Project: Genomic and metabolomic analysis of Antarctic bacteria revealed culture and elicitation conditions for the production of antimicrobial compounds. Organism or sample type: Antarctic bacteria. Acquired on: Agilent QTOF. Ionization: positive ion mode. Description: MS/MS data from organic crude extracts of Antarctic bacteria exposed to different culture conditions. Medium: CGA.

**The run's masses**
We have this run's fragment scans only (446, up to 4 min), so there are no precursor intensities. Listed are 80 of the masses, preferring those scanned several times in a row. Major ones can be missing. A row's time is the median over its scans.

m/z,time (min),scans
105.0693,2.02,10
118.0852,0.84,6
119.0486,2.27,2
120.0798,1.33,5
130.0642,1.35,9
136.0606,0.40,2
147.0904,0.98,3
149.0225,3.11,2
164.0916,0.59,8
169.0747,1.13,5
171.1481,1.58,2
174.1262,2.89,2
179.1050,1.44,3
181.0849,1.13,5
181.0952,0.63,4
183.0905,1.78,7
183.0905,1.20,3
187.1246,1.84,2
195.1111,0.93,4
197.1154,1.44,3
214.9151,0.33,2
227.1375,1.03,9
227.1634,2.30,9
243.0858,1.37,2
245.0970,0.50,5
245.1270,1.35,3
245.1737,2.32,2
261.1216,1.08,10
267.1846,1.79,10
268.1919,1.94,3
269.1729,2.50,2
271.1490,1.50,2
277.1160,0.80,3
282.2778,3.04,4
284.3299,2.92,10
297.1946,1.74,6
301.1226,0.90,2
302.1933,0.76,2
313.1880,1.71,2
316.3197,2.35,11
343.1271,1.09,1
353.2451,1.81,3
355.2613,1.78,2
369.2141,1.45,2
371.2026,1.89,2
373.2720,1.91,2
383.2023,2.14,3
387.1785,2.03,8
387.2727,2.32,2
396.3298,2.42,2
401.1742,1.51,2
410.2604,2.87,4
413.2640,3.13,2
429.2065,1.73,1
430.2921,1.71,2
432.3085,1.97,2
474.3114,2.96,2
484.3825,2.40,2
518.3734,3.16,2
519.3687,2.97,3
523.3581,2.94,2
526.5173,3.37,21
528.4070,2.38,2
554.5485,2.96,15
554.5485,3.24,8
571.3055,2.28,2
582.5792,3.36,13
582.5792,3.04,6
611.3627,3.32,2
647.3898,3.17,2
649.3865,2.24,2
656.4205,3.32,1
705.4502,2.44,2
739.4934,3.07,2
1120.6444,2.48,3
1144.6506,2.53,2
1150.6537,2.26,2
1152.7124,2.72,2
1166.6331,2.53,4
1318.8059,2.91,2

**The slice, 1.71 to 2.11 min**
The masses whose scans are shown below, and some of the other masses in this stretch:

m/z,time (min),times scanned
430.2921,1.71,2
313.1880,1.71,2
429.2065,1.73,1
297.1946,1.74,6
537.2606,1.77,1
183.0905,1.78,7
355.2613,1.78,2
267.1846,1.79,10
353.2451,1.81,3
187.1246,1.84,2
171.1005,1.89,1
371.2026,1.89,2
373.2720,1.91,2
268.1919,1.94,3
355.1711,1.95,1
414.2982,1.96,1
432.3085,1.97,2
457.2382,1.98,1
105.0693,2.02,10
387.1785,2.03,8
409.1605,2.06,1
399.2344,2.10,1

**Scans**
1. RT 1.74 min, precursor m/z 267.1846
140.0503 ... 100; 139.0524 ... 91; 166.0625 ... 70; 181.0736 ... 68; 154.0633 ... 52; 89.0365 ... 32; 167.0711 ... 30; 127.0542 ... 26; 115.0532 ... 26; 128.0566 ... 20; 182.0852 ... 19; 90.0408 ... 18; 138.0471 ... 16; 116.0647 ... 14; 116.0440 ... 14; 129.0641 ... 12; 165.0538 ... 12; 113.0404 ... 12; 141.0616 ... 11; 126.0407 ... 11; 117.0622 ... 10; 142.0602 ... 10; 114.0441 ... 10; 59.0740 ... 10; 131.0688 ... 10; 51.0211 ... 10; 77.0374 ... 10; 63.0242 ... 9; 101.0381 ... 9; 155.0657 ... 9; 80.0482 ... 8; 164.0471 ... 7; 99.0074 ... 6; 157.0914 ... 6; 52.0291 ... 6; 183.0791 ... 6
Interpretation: Reads as calcium adduct ion (CaC14H29NO+).

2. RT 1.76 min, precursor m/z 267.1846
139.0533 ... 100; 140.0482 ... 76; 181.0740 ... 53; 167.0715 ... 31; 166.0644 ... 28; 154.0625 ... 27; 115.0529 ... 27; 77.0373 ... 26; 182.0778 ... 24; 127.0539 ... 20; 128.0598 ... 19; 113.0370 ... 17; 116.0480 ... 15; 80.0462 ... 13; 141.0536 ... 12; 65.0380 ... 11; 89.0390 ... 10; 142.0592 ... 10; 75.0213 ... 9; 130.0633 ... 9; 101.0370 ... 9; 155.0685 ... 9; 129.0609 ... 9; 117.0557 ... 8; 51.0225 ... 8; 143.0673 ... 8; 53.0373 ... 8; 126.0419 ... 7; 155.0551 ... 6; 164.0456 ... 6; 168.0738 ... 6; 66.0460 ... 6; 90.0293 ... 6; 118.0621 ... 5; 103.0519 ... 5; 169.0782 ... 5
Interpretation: Reads as calcium adduct ion (CaC14H29NO+).

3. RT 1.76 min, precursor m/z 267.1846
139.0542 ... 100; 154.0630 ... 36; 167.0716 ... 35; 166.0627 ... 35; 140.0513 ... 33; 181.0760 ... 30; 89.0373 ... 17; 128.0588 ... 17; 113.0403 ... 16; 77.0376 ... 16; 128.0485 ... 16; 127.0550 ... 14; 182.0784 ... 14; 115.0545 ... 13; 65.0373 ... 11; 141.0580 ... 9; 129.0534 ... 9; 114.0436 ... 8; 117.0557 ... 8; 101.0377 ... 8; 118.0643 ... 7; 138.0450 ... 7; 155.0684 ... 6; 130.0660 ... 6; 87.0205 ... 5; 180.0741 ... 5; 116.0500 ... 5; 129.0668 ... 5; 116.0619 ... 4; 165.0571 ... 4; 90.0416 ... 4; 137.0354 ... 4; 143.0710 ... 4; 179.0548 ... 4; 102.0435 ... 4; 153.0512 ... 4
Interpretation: Reads as calcium adduct ion (CaC14H29NO+).

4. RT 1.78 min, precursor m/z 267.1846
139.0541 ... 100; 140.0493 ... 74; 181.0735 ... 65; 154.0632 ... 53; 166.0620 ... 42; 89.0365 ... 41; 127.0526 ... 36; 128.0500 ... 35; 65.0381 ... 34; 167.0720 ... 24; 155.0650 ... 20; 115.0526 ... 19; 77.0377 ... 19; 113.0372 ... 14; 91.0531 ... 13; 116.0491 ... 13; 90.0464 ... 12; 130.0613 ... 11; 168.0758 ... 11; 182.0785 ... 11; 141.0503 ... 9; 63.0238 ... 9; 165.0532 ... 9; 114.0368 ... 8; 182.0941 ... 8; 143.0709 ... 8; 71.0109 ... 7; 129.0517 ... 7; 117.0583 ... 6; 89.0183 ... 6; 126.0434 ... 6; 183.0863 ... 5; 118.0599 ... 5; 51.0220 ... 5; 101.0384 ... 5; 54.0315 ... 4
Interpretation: Reads as calcium adduct ion (CaC14H29NO+).

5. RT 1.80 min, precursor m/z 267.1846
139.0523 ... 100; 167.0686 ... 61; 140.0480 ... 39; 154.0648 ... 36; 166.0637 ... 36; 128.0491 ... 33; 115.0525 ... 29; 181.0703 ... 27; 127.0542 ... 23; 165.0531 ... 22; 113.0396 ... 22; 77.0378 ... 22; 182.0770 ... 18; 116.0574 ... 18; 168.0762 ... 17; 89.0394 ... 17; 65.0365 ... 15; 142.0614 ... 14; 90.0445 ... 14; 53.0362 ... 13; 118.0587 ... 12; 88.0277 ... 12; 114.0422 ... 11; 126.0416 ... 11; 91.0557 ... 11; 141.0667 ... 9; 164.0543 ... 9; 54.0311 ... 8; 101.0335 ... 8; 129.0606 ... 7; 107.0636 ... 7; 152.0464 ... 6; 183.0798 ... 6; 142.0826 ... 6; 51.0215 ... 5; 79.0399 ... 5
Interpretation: Reads as calcium adduct ion (CaC14H29NO+).

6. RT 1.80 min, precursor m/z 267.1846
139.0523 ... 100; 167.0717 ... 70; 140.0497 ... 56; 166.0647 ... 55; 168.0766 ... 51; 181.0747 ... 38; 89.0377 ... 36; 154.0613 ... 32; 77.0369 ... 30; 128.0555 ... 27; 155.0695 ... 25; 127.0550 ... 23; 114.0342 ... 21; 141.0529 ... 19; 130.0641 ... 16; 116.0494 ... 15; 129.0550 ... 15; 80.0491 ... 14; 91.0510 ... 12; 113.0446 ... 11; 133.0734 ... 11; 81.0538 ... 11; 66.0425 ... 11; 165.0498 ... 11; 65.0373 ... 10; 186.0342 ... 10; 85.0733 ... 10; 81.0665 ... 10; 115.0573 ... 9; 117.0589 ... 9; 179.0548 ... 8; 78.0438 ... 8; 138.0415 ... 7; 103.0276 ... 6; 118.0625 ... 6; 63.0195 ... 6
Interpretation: Reads as calcium adduct ion (CaC14H29NO+).

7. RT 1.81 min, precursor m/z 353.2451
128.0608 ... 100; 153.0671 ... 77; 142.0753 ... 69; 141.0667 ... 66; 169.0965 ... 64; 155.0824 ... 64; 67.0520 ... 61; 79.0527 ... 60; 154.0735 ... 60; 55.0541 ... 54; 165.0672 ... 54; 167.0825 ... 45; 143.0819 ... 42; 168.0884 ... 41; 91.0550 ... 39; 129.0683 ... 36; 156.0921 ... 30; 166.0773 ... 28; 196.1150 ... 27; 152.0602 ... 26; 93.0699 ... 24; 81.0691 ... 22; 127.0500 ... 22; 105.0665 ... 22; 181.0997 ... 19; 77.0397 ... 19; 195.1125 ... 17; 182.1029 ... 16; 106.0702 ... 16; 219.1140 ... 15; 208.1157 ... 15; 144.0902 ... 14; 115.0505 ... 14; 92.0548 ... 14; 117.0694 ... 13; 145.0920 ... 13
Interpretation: Ion formula C24H33O2+; adduct and structure open. A better scan would help confirm this. Much of the strong signal is not assigned to this ion.

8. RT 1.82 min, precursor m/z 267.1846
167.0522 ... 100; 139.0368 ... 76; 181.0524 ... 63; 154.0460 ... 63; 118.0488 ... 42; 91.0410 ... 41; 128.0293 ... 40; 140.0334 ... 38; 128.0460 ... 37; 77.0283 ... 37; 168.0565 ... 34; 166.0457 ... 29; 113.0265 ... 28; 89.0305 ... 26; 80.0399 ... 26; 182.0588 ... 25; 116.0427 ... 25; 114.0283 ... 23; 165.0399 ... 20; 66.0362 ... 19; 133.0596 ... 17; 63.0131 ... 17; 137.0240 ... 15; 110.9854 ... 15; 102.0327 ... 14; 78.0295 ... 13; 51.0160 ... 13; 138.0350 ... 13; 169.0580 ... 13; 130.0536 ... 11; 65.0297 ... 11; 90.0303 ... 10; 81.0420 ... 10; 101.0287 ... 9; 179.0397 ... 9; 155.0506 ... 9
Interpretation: Tentative composition C18H23N2+. A better scan would help confirm this. Much of the strong signal is not assigned to this ion.

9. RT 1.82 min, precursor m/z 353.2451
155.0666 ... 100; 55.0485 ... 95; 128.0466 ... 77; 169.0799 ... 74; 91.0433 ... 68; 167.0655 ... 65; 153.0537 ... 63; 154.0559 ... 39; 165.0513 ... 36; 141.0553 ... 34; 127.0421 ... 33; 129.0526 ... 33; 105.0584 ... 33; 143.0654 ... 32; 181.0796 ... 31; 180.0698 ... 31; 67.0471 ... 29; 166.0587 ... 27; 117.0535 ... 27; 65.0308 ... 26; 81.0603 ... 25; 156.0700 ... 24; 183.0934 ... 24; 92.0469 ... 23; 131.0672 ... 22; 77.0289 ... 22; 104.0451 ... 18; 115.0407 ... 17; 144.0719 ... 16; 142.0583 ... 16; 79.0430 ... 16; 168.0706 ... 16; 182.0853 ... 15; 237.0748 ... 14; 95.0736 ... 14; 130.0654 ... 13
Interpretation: Tentative composition C24H33O2+. A better scan would help confirm this. Much of the strong signal is not assigned to this ion.

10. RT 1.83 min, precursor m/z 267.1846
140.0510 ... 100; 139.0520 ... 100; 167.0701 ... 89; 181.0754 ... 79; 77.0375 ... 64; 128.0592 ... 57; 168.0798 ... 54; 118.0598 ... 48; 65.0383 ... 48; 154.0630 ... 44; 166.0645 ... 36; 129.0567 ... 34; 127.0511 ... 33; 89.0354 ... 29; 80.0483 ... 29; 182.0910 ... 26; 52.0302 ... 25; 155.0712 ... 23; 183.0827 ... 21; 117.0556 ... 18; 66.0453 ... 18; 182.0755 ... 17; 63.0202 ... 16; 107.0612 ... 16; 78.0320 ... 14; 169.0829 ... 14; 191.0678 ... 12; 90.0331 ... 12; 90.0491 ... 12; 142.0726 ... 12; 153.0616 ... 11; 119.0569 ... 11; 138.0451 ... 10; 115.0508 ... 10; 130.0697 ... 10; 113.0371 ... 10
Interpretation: Reads as calcium adduct ion (CaC14H29NO+).

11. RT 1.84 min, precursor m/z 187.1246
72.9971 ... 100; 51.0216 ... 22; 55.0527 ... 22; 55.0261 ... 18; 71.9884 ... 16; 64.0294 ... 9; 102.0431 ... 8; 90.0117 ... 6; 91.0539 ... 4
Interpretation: C9H19N2S+; most likely C9H18N2S as [M+H]+. No structure assigned. A better scan would help confirm this.
Fragment ions:
91.0539 C7H7+
71.9884 C2H2NS+
55.0527 C4H7+
51.0216 C4H3+

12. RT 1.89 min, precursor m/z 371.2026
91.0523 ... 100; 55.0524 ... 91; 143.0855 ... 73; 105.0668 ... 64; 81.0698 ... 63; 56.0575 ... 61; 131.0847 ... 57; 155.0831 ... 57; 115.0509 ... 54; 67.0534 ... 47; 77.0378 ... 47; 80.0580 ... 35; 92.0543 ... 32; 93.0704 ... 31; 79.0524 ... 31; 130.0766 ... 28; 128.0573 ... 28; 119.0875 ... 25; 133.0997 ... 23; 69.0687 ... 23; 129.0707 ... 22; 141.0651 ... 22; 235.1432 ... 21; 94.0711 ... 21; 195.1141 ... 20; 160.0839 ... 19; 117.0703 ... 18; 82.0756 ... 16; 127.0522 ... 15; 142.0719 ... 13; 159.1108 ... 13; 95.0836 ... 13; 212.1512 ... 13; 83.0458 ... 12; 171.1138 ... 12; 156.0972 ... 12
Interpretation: Small ions: 143.0855 C11H11+, 117.0703 C9H9+, 93.0704 C7H9+, 81.0698 C6H9+, 69.0687 C5H9+. Ranked ion formulas (unconfirmed): C17H32NaO7+ 0.08. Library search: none.

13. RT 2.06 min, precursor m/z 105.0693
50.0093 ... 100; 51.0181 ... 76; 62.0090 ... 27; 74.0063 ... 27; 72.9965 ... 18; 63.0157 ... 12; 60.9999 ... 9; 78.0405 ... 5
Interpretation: Ion formula C8H9+; adduct and structure open. Much of the strong signal is not assigned to this ion.

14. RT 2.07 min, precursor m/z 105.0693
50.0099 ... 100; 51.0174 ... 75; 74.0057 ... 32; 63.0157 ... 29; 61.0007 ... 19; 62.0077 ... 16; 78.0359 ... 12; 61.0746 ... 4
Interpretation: Ion formula C8H9+; adduct and structure open. Much of the strong signal is not assigned to this ion.

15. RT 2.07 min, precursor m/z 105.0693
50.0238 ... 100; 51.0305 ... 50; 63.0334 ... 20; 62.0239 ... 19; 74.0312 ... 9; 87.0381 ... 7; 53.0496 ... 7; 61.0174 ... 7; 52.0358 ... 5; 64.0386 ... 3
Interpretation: Tentative composition C8H9+. Much of the strong signal is not assigned to this ion.

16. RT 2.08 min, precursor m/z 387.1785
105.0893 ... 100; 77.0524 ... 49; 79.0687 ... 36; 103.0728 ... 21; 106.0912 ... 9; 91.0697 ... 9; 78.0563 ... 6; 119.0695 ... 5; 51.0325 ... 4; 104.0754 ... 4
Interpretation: Small ions: 119.0695 C5H11O3+, 105.0893 C5H13O2+. No formula scored well. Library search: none.

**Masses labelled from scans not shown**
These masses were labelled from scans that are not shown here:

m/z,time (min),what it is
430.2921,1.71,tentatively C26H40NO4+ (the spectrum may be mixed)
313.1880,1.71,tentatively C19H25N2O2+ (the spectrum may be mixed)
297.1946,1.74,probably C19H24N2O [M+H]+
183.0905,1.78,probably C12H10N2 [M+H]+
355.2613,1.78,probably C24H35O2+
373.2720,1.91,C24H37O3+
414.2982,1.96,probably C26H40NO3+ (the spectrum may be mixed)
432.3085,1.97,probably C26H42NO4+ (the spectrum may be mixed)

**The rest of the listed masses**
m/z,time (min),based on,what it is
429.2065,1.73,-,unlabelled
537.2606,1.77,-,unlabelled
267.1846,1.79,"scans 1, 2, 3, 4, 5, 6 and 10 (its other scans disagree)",probably a calcium adduct ion
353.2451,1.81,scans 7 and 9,probably C24H33O2+ (the spectrum may be mixed)
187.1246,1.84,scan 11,probably C9H18N2S [M+H]+
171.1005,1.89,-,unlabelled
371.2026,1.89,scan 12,unlabelled
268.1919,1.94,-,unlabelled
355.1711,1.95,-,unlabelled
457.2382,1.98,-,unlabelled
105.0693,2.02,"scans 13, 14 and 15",probably C8H9+ (the spectrum may be mixed)
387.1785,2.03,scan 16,unlabelled
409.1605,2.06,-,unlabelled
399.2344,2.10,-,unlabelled